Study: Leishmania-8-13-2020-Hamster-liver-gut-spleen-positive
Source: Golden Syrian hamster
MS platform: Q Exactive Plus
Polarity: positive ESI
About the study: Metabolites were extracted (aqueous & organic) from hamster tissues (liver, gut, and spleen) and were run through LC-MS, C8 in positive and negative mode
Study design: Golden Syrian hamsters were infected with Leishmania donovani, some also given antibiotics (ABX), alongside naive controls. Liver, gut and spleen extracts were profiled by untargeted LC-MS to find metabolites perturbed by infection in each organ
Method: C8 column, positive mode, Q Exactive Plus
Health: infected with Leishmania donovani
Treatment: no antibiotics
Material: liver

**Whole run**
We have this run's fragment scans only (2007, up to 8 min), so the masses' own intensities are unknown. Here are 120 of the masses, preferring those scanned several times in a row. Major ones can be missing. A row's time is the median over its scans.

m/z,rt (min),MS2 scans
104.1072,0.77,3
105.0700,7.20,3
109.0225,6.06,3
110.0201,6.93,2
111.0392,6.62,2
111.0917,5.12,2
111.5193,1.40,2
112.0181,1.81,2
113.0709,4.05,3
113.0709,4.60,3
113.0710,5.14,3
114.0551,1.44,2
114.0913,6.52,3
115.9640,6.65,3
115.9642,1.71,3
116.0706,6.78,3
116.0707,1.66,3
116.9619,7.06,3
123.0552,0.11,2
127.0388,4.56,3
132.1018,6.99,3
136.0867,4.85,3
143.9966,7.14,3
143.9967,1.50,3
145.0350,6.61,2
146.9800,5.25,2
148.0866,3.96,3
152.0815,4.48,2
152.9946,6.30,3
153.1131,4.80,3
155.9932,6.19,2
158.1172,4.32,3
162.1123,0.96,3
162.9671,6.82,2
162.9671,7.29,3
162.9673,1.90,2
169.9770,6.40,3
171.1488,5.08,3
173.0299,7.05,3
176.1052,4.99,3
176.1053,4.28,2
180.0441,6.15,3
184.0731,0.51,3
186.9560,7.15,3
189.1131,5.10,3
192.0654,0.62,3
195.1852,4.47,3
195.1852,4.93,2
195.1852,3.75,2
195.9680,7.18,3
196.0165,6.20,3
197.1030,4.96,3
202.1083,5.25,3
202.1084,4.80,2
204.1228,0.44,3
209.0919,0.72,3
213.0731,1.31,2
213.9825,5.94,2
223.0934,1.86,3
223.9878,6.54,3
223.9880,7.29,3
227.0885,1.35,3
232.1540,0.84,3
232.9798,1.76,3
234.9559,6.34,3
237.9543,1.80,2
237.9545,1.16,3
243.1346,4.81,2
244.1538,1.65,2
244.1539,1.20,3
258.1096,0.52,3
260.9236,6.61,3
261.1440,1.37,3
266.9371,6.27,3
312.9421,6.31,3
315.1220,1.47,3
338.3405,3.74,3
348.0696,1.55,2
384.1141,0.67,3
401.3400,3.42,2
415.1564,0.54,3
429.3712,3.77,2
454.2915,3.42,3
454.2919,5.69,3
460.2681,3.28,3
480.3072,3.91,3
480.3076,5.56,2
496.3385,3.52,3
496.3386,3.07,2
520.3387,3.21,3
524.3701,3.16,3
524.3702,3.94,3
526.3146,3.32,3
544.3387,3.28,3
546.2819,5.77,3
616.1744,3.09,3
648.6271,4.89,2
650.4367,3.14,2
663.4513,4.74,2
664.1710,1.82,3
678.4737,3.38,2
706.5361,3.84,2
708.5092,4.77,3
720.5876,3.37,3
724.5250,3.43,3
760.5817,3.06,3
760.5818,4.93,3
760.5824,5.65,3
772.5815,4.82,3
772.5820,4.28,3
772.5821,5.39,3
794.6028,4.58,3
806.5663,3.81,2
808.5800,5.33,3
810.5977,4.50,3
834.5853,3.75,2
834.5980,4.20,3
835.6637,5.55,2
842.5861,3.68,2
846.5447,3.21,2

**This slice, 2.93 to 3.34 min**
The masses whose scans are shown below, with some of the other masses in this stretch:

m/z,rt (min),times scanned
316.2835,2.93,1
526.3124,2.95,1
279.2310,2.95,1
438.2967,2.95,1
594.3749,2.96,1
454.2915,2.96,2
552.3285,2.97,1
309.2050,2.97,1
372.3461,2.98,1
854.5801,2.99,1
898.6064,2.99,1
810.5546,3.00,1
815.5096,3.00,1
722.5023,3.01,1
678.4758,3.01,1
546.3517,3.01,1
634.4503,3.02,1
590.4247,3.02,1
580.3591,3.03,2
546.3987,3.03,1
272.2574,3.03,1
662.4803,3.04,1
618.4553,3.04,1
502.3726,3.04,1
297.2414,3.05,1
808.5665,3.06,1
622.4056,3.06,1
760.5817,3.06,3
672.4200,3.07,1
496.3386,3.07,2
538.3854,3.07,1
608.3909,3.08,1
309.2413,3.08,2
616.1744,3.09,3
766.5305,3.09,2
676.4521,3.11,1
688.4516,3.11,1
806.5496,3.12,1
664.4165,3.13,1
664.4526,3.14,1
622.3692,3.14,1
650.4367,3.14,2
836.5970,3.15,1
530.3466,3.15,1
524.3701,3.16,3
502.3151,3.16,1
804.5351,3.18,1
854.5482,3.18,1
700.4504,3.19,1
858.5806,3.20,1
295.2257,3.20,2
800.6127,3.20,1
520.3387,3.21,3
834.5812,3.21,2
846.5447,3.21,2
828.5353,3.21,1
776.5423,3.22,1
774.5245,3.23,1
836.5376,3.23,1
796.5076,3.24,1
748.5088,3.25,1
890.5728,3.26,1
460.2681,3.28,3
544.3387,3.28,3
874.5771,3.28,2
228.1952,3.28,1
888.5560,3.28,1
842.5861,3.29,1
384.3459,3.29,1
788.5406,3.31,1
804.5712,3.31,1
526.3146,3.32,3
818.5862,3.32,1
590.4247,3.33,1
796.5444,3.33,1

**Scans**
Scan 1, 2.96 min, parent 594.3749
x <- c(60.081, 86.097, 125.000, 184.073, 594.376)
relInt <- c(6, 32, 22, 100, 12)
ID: Probably PC 21:1;O, C29H57NO9P, as [M]+.
Annotated peaks: m/z 60.081 C3H10N+; m/z 86.097 C5H12N+; m/z 125.000 C2H6O4P+; m/z 184.073 C5H15NO4P+; m/z 594.376 C29H57NO9P+ (precursor)

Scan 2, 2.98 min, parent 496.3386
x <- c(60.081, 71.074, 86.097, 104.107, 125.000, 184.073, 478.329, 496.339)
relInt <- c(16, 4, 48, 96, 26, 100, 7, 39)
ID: [M+H]+ of LPC 16:0, C24H50NO7P (rule-based lipid annotation).
Annotated peaks: m/z 60.081 C3H10N+; m/z 86.097 C5H12N+; m/z 104.107 C5H14NO+; m/z 125.000 C2H6O4P+; m/z 184.073 C5H15NO4P+; m/z 478.329 C24H49NO6P+; m/z 496.339 C24H51NO7P+ (precursor)

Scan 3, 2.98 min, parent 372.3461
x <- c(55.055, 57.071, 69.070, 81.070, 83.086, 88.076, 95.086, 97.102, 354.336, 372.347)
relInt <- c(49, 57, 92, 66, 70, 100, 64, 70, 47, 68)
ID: The ion is C22H46NO3+.
Annotated peaks: m/z 55.055 C4H7+; m/z 57.071 C4H9+; m/z 69.070 C5H9+; m/z 81.070 C6H9+; m/z 83.086 C6H11+; m/z 95.086 C7H11+; m/z 97.102 C7H13+; m/z 354.336 C22H44NO2+; m/z 372.347 C22H46NO3+ (precursor)

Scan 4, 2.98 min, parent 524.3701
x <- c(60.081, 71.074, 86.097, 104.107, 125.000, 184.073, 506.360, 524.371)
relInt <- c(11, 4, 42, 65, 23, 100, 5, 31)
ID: [M+H]+ of LPC 18:0, C26H54NO7P (rule-based lipid annotation).
Annotated peaks: m/z 60.081 C3H10N+; m/z 86.097 C5H12N+; m/z 104.107 C5H14NO+; m/z 125.000 C2H6O4P+; m/z 184.073 C5H15NO4P+; m/z 506.360 C26H53NO6P+; m/z 524.371 C26H55NO7P+ (precursor)

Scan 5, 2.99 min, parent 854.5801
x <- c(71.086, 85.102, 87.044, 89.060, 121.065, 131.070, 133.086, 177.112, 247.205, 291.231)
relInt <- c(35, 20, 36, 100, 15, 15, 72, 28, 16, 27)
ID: Tentatively CCCCCCCCCc1ccc(OCCOCCOCCOCCOCCOCCOCCOCCOCCOCCOCCOCCOCCOCCO)cc1 or a related isomer (C43H80O15, [M+NH4]+).
Ranked candidates for C43H80O15 [M+NH4]+: CCCCCCCCCc1ccc(OCCOCCOCCOCCOCCOCCOCCOCCOCCOCCOCCOCCOCCOCCO)cc1 0.33; CCC(C)CCC(CC)c1ccc(OCCOCCOCCOCCOCCOCCOCCOCCOCCOCCOCCOCCOCCOCCO)cc1 0.06; CCCCCCC(C)(C)c1ccc(OCCOCCOCCOCCOCCOCCOCCOCCOCCOCCOCCOCCOCCOCCO)cc1 0.04; none of these 0.57
Annotated peaks: m/z 71.086 C5H11+; m/z 85.102 C6H13+; m/z 87.044 C4H7O2+; m/z 89.060 C4H9O2+; m/z 121.065 C8H9O+; m/z 131.070 C6H11O3+; m/z 133.086 C6H13O3+; m/z 177.112 C8H17O4+; m/z 247.205 C17H27O+; m/z 291.231 C19H31O2+

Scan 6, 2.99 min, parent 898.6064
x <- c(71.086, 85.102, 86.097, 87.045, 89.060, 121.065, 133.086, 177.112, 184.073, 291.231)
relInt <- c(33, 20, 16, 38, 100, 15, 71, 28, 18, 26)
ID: Tentatively CCCCCCCCCc1ccc(OCCOCCOCCOCCOCCOCCOCCOCCOCCOCCOCCOCCOCCOCCOCCO)cc1 or a related isomer (C45H84O16, [M+NH4]+).
Ranked candidates for C45H84O16 [M+NH4]+: CCCCCCCCCc1ccc(OCCOCCOCCOCCOCCOCCOCCOCCOCCOCCOCCOCCOCCOCCOCCO)cc1 0.39; CCC(C)CCC(CC)c1ccc(OCCOCCOCCOCCOCCOCCOCCOCCOCCOCCOCCOCCOCCOCCOCCO)cc1 0.04; none of these 0.57
Annotated peaks: m/z 71.086 C5H11+; m/z 85.102 C6H13+; m/z 87.045 C4H7O2+; m/z 89.060 C4H9O2+; m/z 121.065 C8H9O+; m/z 133.086 C6H13O3+; m/z 177.112 C8H17O4+; m/z 291.231 C19H31O2+

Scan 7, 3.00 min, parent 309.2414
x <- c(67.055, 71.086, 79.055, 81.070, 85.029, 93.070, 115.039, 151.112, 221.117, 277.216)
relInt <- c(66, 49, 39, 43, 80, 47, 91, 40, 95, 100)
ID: The ion is C19H33O3+.
Annotated peaks: m/z 67.055 C5H7+; m/z 71.086 C5H11+; m/z 79.055 C6H7+; m/z 81.070 C6H9+; m/z 85.029 C4H5O2+; m/z 93.070 C7H9+; m/z 115.039 C5H7O3+; m/z 151.112 C10H15O+; m/z 277.216 C18H29O2+

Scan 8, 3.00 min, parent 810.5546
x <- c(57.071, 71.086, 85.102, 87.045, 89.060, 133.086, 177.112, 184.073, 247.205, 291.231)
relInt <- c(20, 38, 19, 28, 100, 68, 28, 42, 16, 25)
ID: Low-mass fragments fit 89.060 C4H9O2+, 87.045 C4H7O2+, 85.102 C6H13+, 71.086 C5H11+, 57.071 C4H9+.

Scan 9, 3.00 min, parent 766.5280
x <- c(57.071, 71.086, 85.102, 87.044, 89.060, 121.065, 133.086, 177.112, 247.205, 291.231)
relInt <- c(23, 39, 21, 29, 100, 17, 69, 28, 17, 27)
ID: Tentatively CCCCCCCCCc1ccc(OCCOCCOCCOCCOCCOCCOCCOCCOCCOCCOCCOCCO)cc1 or a related isomer (C39H72O13, [M+NH4]+).
Ranked candidates for C39H72O13 [M+NH4]+: CCCCCCCCCc1ccc(OCCOCCOCCOCCOCCOCCOCCOCCOCCOCCOCCOCCO)cc1 0.33; CCCCCCC(C)(C)c1ccc(OCCOCCOCCOCCOCCOCCOCCOCCOCCOCCOCCOCCO)cc1 0.04; none of these 0.63
Annotated peaks: m/z 57.071 C4H9+; m/z 71.086 C5H11+; m/z 85.102 C6H13+; m/z 87.044 C4H7O2+; m/z 89.060 C4H9O2+; m/z 121.065 C8H9O+; m/z 133.086 C6H13O3+; m/z 177.112 C8H17O4+; m/z 247.205 C17H27O+; m/z 291.231 C19H31O2+

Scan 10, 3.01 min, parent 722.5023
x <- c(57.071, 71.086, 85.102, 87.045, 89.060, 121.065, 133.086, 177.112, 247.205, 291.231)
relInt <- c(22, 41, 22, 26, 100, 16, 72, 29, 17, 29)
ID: Tentatively CCCCCCCCCc1ccc(OCCOCCOCCOCCOCCOCCOCCOCCOCCOCCOCCO)cc1 or a related isomer (C37H68O12, [M+NH4]+). Likely class: Phenol ethers.
Ranked candidates for C37H68O12 [M+NH4]+: CCCCCCCCCc1ccc(OCCOCCOCCOCCOCCOCCOCCOCCOCCOCCOCCO)cc1 0.37; CCCCCCC(C)(C)c1ccc(OCCOCCOCCOCCOCCOCCOCCOCCOCCOCCOCCO)cc1 0.11; CCC(C)CCC(CC)c1ccc(OCCOCCOCCOCCOCCOCCOCCOCCOCCOCCOCCO)cc1 0.06; none of these 0.46
Annotated peaks: m/z 57.071 C4H9+; m/z 71.086 C5H11+; m/z 85.102 C6H13+; m/z 87.045 C4H7O2+; m/z 89.060 C4H9O2+; m/z 121.065 C8H9O+; m/z 133.086 C6H13O3+; m/z 177.112 C8H17O4+; m/z 247.205 C17H27O+; m/z 291.231 C19H31O2+

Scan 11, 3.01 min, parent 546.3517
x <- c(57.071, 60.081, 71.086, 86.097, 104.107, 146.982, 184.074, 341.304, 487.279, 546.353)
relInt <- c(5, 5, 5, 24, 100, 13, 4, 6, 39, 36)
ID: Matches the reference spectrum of LPC 18:0: C26H54NO7P, ion [M+Na]+.
Annotated peaks: m/z 57.071 C4H9+; m/z 60.081 C3H10N+; m/z 71.086 C5H11+; m/z 86.097 C5H12N+; m/z 104.107 C5H14NO+; m/z 146.982 C2H5NaO4P+; m/z 487.279 C23H45NaO7P+; m/z 546.353 C26H54NNaO7P+ (precursor)

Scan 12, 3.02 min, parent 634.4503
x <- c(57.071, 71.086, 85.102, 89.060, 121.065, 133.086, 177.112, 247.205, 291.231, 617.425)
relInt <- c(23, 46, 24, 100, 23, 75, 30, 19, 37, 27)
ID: [M+NH4]+, C33H60O10, CCCCCCCCCc1ccc(OCCOCCOCCOCCOCCOCCOCCOCCOCCO)cc1, Nonoxynol-9 [level 2].
Annotated peaks: m/z 57.071 C4H9+ from *CCCC; m/z 71.086 C5H11+ from *CCCCC; m/z 85.102 C6H13+ from *CCCCCC; m/z 89.060 C4H9O2+ from *CCOCCO; m/z 121.065 C8H9O+; m/z 133.086 C6H13O3+ from *CCOCCOCCO; m/z 177.112 C8H17O4+ from *CCOCCOCCOCCO; m/z 247.205 C17H27O+ from *CCOc1ccc(CCCCCCCCC)cc1; m/z 291.231 C19H31O2+ from *CCOCCOc1ccc(CCCCCCCCC)cc1; m/z 617.425 C33H61O10+

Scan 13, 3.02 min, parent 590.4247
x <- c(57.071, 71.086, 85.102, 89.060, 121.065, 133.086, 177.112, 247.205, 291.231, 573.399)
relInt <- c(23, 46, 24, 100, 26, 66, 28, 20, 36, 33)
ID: Tentatively CCCCCCCCCc1ccc(OCCOCCOCCOCCOCCOCCOCCOCCO)cc1 or a related isomer (C31H56O9, [M+NH4]+).
Ranked candidates for C31H56O9 [M+NH4]+: CCCCCCCCCc1ccc(OCCOCCOCCOCCOCCOCCOCCOCCO)cc1 0.30; CCCCCCC(C)(C)c1ccc(OCCOCCOCCOCCOCCOCCOCCOCCO)cc1 0.20; none of these 0.50
Annotated peaks: m/z 57.071 C4H9+; m/z 71.086 C5H11+; m/z 85.102 C6H13+; m/z 121.065 C8H9O+; m/z 247.205 C17H27O+; m/z 291.231 C19H31O2+; m/z 573.399 C31H57O9+

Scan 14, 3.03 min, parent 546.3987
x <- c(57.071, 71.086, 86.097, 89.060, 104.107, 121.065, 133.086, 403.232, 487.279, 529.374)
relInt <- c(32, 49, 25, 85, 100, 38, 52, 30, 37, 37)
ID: Ion formula probably C29H56NO8+.
Annotated peaks: m/z 57.071 C4H9+; m/z 71.086 C5H11+; m/z 121.065 C8H9O+; m/z 403.232 C20H35O8+; m/z 529.374 C29H53O8+

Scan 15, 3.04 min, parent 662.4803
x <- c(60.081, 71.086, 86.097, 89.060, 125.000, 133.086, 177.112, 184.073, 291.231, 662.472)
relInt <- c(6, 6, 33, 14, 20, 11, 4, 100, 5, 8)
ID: Low-mass fragments fit 89.060 C4H9O2+, 86.097 C5H12N+, 71.086 C5H11+, 60.081 C3H10N+.

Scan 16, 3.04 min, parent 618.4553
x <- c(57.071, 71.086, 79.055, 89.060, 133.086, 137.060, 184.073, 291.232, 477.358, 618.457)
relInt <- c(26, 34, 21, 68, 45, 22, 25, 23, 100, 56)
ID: Likely formula C33H60O9 ([M+NH4]+, ion C33H64NO9+).
Ranked candidates for C33H60O9 [M+NH4]+: CCCCCCCCCCCc1ccc(OCCOCCOCCOCCOCCOCCOCCOCCO)cc1 (in silico) 0.13; CCCCCCCCCc1ccc(OCCOCCOCCOCCOCCOCCOCCOCCOCC)cc1 (in silico) 0.03; none of these 0.84
Annotated peaks: m/z 57.071 C4H9+; m/z 71.086 C5H11+; m/z 79.055 C6H7+; m/z 137.060 C8H9O2+; m/z 291.232 C19H31O2+; m/z 618.457 C33H64NO9+ (precursor)

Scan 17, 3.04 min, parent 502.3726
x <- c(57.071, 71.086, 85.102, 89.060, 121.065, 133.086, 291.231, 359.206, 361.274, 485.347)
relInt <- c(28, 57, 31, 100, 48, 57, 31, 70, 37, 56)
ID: Likely formula C27H48O7 ([M+NH4]+, ion C27H52NO7+).
Ranked candidates for C27H48O7 [M+NH4]+: CCCCCCC(C)(C)c1ccc(OCCOCCOCCOCCOCCOCCO)cc1 0.21; CCCCCCCCCc1ccc(OCCOCCOCCOCCOCCOCCO)cc1 0.14; none of these 0.65
Annotated peaks: m/z 57.071 C4H9+; m/z 71.086 C5H11+; m/z 85.102 C6H13+; m/z 121.065 C8H9O+; m/z 359.206 C18H31O7+; m/z 485.347 C27H49O7+

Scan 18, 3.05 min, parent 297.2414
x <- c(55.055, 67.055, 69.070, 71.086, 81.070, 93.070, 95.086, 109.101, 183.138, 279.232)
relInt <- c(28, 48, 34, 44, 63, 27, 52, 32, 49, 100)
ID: The ion is C18H33O3+.
Annotated peaks: m/z 55.055 C4H7+; m/z 67.055 C5H7+; m/z 69.070 C5H9+; m/z 71.086 C5H11+; m/z 81.070 C6H9+; m/z 93.070 C7H9+; m/z 95.086 C7H11+; m/z 109.101 C8H13+; m/z 183.138 C11H19O2+; m/z 279.232 C18H31O2+

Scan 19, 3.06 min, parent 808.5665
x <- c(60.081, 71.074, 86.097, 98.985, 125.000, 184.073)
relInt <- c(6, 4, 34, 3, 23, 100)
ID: Tentatively CCCCCCCCCCCCCCCC(=O)OCC(COP(=O)([O-])OCC[N+](C)(C)C)OC(=O)CCCCCCCC1OOC(CCCCCCCC)O1 or a related isomer (C42H82NO11P, [M+H]+). Likely class: Glycerophospholipids.
Ranked candidates for C42H82NO11P [M+H]+: CCCCCCCCCCCCCCCC(=O)OCC(COP(=O)([O-])OCC[N+](C)(C)C)OC(=O)CCCCCCCC1OOC(CCCCCCCC)O1 0.33; none of these 0.67
Annotated peaks: m/z 60.081 C3H10N+; m/z 86.097 C5H12N+; m/z 125.000 C2H6O4P+; m/z 184.073 C5H15NO4P+

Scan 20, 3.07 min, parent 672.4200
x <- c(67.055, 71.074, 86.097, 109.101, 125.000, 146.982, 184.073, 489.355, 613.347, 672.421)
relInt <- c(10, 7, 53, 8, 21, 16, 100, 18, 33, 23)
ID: Ion formula probably C33H64NNaO9P+.
Annotated peaks: m/z 67.055 C5H7+; m/z 86.097 C5H12N+; m/z 109.101 C8H13+; m/z 146.982 C2H5NaO4P+; m/z 489.355 C28H50NaO5+; m/z 613.347 C30H55NaO9P+; m/z 672.421 C33H64NNaO9P+ (precursor)

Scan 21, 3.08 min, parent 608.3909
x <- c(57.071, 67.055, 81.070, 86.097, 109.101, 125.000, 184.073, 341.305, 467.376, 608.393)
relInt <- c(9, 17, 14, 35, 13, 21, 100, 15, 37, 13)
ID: Ion formula probably C30H59NO9P+. Likely class: Glycerophospholipids.
Annotated peaks: m/z 57.071 C4H9+; m/z 67.055 C5H7+; m/z 81.070 C6H9+; m/z 86.097 C5H12N+; m/z 109.101 C8H13+; m/z 125.000 C2H6O4P+; m/z 184.073 C5H15NO4P+; m/z 341.305 C21H41O3+; m/z 467.376 C28H51O5+; m/z 608.393 C30H59NO9P+ (precursor)

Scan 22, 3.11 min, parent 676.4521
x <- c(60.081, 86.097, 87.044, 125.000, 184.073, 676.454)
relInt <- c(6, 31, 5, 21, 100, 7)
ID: Ion formula probably C35H67NO9P+.
Annotated peaks: m/z 60.081 C3H10N+; m/z 86.097 C5H12N+; m/z 87.044 C4H7O2+; m/z 125.000 C2H6O4P+; m/z 184.073 C5H15NO4P+; m/z 676.454 C35H67NO9P+ (precursor)

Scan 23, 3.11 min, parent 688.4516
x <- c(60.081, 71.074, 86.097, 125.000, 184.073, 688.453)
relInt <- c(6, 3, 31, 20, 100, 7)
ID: Ion formula probably C36H67NO9P+.
Annotated peaks: m/z 60.081 C3H10N+; m/z 86.097 C5H12N+; m/z 125.000 C2H6O4P+; m/z 184.073 C5H15NO4P+; m/z 688.453 C36H67NO9P+ (precursor)

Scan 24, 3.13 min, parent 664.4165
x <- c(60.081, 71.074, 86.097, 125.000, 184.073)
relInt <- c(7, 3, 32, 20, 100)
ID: Ion formula probably C33H63NO10P+.
Annotated peaks: m/z 60.081 C3H10N+; m/z 86.097 C5H12N+; m/z 125.000 C2H6O4P+; m/z 184.073 C5H15NO4P+

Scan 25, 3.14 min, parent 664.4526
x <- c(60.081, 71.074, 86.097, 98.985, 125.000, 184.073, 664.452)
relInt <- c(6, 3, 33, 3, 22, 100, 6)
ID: Probably PC 26:1;O, C34H66NO9P, as [M+H]+.
Annotated peaks: m/z 60.081 C3H10N+; m/z 86.097 C5H12N+; m/z 125.000 C2H6O4P+; m/z 184.073 C5H15NO4P+; m/z 664.452 C34H67NO9P+ (precursor)

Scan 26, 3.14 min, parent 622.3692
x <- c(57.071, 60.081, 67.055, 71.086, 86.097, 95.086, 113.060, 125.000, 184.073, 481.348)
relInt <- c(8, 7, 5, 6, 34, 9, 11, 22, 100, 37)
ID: The ion is C30H57NO10P+.
Annotated peaks: m/z 57.071 C4H9+; m/z 60.081 C3H10N+; m/z 67.055 C5H7+; m/z 71.086 C5H11+; m/z 86.097 C5H12N+; m/z 95.086 C7H11+; m/z 113.060 C6H9O2+; m/z 125.000 C2H6O4P+; m/z 184.073 C5H15NO4P+

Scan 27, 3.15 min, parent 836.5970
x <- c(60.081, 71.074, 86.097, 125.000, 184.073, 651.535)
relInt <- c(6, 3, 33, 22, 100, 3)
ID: Low-mass fragments fit 86.097 C5H12N+, 60.081 C3H10N+.

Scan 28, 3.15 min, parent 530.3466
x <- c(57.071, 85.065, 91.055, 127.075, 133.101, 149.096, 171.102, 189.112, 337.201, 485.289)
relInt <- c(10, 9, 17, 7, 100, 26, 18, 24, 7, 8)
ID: Likely formula C31H44O6 ([M+NH4]+, ion C31H48NO6+).
Annotated peaks: m/z 57.071 C4H9+; m/z 85.065 C5H9O+; m/z 91.055 C7H7+; m/z 127.075 C7H11O2+; m/z 133.101 C10H13+; m/z 149.096 C10H13O+; m/z 171.102 C9H15O3+; m/z 189.112 C9H17O4+; m/z 337.201 C19H29O5+; m/z 485.289 C29H41O6+

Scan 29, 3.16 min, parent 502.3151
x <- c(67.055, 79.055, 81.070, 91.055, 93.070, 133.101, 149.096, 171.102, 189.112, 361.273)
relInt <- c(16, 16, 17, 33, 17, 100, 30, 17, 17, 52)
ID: [M+NH4]+ of C29H40O6, probably CCCc1ccc(C2OC(C(O)CO)C3OC(c4ccc(CCC)cc4)OC(CCC)C3O2)cc1.
Ranked candidates for C29H40O6 [M+NH4]+: CCCc1ccc(C2OC(C(O)CO)C3OC(c4ccc(CCC)cc4)OC(CCC)C3O2)cc1 0.74; none of these 0.26
Annotated peaks: m/z 67.055 C5H7+; m/z 79.055 C6H7+; m/z 81.070 C6H9+; m/z 91.055 C7H7+ benzyl/tropylium; m/z 93.070 C7H9+; m/z 133.101 C10H13+; m/z 149.096 C10H13O+; m/z 171.102 C9H15O3+; m/z 189.112 C9H17O4+; m/z 361.273 C23H37O3+

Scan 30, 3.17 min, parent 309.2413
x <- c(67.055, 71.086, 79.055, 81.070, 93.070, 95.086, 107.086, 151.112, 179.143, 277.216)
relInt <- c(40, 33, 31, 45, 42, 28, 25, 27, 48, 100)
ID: A weak lead: FA 18:3;O methyl ester, C19H32O3, [M+H]+.
Annotated peaks: m/z 67.055 C5H7+; m/z 71.086 C5H11+; m/z 79.055 C6H7+; m/z 81.070 C6H9+; m/z 93.070 C7H9+; m/z 95.086 C7H11+; m/z 107.086 C8H11+; m/z 151.112 C10H15O+; m/z 179.143 C12H19O+; m/z 277.216 C18H29O2+

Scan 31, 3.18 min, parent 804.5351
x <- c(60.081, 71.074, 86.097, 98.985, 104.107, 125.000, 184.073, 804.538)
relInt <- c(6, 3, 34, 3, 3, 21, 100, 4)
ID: Low-mass fragments fit 86.097 C5H12N+, 60.081 C3H10N+.

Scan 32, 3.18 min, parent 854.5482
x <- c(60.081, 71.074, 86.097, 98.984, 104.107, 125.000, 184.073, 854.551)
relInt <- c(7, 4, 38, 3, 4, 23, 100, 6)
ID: A weak lead: PC 38:6;O3, C46H80NO11P, [M+H]+.
Annotated peaks: m/z 60.081 C3H10N+; m/z 86.097 C5H12N+; m/z 125.000 C2H6O4P+; m/z 184.073 C5H15NO4P+; m/z 854.551 C46H81NO11P+ (precursor)

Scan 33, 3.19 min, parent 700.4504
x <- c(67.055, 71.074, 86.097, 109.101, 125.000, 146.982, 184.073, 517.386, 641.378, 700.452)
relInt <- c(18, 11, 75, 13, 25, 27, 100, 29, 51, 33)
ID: The ion is C35H68NNaO9P+. Likely class: Glycerophospholipids. This scan alone may not settle the call.
Annotated peaks: m/z 67.055 C5H7+; m/z 86.097 C5H12N+; m/z 109.101 C8H13+; m/z 146.982 C2H5NaO4P+; m/z 517.386 C30H54NaO5+; m/z 641.378 C32H59NaO9P+; m/z 700.452 C35H68NNaO9P+ (precursor)

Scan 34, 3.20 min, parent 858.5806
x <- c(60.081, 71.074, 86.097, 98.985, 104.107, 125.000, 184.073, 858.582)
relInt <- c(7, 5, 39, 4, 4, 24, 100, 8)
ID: Ion formula probably C46H85NO11P+.
Annotated peaks: m/z 60.081 C3H10N+; m/z 86.097 C5H12N+; m/z 125.000 C2H6O4P+; m/z 184.073 C5H15NO4P+; m/z 858.582 C46H85NO11P+ (precursor)

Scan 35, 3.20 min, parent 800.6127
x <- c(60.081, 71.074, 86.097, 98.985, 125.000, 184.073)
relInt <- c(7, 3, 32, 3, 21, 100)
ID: The ion is C45H87NO8P+.
Annotated peaks: m/z 60.081 C3H10N+; m/z 86.097 C5H12N+; m/z 125.000 C2H6O4P+; m/z 184.073 C5H15NO4P+

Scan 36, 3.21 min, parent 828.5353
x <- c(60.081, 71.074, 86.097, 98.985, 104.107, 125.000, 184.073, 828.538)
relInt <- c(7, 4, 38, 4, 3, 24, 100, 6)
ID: Ion formula probably C44H79NO11P+.
Annotated peaks: m/z 60.081 C3H10N+; m/z 86.097 C5H12N+; m/z 98.985 H4O4P+; m/z 125.000 C2H6O4P+; m/z 184.073 C5H15NO4P+; m/z 828.538 C44H79NO11P+ (precursor)

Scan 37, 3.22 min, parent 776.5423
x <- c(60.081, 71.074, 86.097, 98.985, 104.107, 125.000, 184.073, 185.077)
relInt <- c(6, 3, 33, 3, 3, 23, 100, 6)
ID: A weak lead: PS 35:1, C41H78NO10P, [M+H]+.
Annotated peaks: m/z 60.081 C3H10N+; m/z 86.097 C5H12N+; m/z 125.000 C2H6O4P+; m/z 184.073 C5H15NO4P+

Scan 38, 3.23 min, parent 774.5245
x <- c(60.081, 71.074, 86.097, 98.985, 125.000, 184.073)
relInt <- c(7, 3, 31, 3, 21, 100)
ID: Low-mass fragments fit 86.097 C5H12N+, 60.081 C3H10N+.

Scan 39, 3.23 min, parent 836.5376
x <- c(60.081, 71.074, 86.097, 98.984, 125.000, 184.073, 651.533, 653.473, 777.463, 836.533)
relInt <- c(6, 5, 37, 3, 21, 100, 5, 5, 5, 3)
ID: Appears at about the same time as scan 32, and together they fit one molecule, C46H80NO11P, as [M+H]+ there and [M+H-H2O]+ here. That would make the ion C46H79NO10P+.
Annotated peaks: m/z 60.081 C3H10N+; m/z 86.097 C5H12N+; m/z 125.000 C2H6O4P+; m/z 184.073 C5H15NO4P+; m/z 653.473 C41H66O4P+

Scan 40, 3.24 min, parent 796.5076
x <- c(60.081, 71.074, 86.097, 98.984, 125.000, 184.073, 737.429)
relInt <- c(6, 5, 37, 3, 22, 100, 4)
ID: Low-mass fragments fit 86.097 C5H12N+, 60.081 C3H10N+.

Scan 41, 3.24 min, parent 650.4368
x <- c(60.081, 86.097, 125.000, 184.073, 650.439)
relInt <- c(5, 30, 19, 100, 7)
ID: Probably PC 25:1;O, C33H65NO9P, as [M]+.
Annotated peaks: m/z 60.081 C3H10N+; m/z 86.097 C5H12N+; m/z 125.000 C2H6O4P+; m/z 184.073 C5H15NO4P+; m/z 650.439 C33H65NO9P+ (precursor)

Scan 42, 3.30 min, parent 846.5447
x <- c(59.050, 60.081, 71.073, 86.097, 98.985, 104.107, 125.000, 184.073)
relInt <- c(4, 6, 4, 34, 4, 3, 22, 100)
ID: A weak lead: PC 36:4;O4, C44H80NO12P, [M+H]+.
Annotated peaks: m/z 59.050 C3H7O+; m/z 60.081 C3H10N+; m/z 86.097 C5H12N+; m/z 125.000 C2H6O4P+; m/z 184.073 C5H15NO4P+

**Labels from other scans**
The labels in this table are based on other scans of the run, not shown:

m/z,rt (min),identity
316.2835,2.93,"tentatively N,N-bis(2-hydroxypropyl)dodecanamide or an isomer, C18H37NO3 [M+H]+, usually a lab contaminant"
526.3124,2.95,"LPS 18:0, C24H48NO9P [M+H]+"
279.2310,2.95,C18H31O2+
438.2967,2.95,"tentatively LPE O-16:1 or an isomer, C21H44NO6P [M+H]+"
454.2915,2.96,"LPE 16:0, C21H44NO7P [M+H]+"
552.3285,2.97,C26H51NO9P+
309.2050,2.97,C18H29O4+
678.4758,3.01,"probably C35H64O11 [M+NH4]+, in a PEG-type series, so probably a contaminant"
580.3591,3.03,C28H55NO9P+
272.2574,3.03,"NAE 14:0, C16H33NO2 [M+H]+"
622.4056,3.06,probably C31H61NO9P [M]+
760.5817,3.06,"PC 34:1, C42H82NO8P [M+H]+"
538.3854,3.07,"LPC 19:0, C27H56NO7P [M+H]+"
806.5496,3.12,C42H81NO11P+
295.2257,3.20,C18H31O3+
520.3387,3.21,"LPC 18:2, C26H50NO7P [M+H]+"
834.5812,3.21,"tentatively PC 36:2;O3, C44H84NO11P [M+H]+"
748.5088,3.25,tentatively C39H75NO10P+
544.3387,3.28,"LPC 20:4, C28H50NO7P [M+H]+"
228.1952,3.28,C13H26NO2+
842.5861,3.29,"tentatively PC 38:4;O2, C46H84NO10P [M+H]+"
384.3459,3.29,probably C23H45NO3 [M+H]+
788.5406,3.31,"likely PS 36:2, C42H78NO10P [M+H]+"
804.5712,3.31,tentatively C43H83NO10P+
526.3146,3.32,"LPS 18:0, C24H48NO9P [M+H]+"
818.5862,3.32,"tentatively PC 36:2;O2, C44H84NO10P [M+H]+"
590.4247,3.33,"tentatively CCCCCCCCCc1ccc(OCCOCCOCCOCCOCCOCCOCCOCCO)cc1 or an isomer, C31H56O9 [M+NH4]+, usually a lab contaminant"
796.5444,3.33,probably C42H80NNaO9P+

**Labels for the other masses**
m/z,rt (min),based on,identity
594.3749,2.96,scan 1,"likely PC 21:1;O, C29H57NO9P [M]+"
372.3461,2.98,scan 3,C22H46NO3+
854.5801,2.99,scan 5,"tentatively CCCCCCCCCc1ccc(OCCOCCOCCOCCOCCOCCOCCOCCOCCOCCOCCOCCOCCOCCO)cc1 or an isomer, C43H80O15 [M+NH4]+, usually a lab contaminant"
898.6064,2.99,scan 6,"tentatively CCCCCCCCCc1ccc(OCCOCCOCCOCCOCCOCCOCCOCCOCCOCCOCCOCCOCCOCCOCCO)cc1 or an isomer, C45H84O16 [M+NH4]+, usually a lab contaminant"
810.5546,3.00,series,"likely a PEG-type polymer or detergent, in a series 44.026 Da apart in neutral mass"
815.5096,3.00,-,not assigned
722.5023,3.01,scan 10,"tentatively CCCCCCCCCc1ccc(OCCOCCOCCOCCOCCOCCOCCOCCOCCOCCOCCO)cc1 or an isomer, C37H68O12 [M+NH4]+, usually a lab contaminant"
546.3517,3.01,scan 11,"putatively LPC 18:0, C26H54NO7P [M+Na]+"
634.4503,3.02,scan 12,"putatively Nonoxynol-9, C33H60O10 [M+NH4]+, usually a lab contaminant"
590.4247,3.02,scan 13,"tentatively CCCCCCCCCc1ccc(OCCOCCOCCOCCOCCOCCOCCOCCO)cc1 or an isomer, C31H56O9 [M+NH4]+, usually a lab contaminant"
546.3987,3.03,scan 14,"tentatively C29H56NO8+, in a PEG-type series, so probably a contaminant"
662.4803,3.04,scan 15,not assigned
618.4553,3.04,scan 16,probably C33H60O9 [M+NH4]+
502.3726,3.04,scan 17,"probably C27H48O7 [M+NH4]+, in a PEG-type series, so probably a contaminant"
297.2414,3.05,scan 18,C18H33O3+
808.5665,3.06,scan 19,"tentatively CCCCCCCCCCCCCCCC(=O)OCC(COP(=O)([O-])OCC[N+](C)(C)C)OC(=O)CCCCCCCC1OOC(CCCCCCCC)O1 or an isomer, C42H82NO11P [M+H]+"
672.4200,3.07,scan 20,tentatively C33H64NNaO9P+
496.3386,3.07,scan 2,"LPC 16:0, C24H50NO7P [M+H]+"
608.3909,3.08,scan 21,tentatively C30H59NO9P+
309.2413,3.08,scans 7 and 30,"tentatively FA 18:3;O methyl ester, C19H32O3 [M+H]+"
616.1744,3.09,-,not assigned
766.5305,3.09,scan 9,"tentatively CCCCCCCCCc1ccc(OCCOCCOCCOCCOCCOCCOCCOCCOCCOCCOCCOCCO)cc1 or an isomer, C39H72O13 [M+NH4]+, usually a lab contaminant"
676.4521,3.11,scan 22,tentatively C35H67NO9P+
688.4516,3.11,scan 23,tentatively C36H67NO9P+
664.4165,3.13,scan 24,tentatively C33H63NO10P+
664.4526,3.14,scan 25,"likely PC 26:1;O, C34H66NO9P [M+H]+"
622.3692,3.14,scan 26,C30H57NO10P+
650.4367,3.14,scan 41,"likely PC 25:1;O, C33H65NO9P [M]+"
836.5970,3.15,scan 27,not assigned
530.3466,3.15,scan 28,probably C31H44O6 [M+NH4]+
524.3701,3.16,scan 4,"LPC 18:0, C26H54NO7P [M+H]+"
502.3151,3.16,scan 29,"likely CCCc1ccc(C2OC(C(O)CO)C3OC(c4ccc(CCC)cc4)OC(CCC)C3O2)cc1, C29H40O6 [M+NH4]+"
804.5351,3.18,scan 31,not assigned
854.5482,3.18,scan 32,"tentatively PC 38:6;O3, C46H80NO11P [M+H]+"
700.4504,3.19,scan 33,probably C35H68NNaO9P+
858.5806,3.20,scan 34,tentatively C46H85NO11P+
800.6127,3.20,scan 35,C45H87NO8P+
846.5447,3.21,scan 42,"tentatively PC 36:4;O4, C44H80NO12P [M+H]+"
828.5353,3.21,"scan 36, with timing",probably [M+H-H2O]+ of the molecule that gives 846.5447 (tentatively PC 36:4;O4)
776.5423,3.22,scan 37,"tentatively PS 35:1, C41H78NO10P [M+H]+"
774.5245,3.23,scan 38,not assigned
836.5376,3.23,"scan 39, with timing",probably [M+H-H2O]+ of the molecule that gives 854.5482 (tentatively PC 38:6;O3)
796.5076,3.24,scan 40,not assigned
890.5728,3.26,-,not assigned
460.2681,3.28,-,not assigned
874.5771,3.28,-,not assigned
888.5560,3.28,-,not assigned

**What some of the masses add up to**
- At 3.18 min, 2 masses probably come from one molecule, tentatively PC 38:6;O3 (C46H80NO11P): 854.5482 [M+H]+ and 836.5376 [M+H-H2O]+.
- At 3.21 min, 2 masses probably come from one molecule, tentatively PC 36:4;O4 (C44H80NO12P): 846.5447 [M+H]+ and 828.5353 [M+H-H2O]+.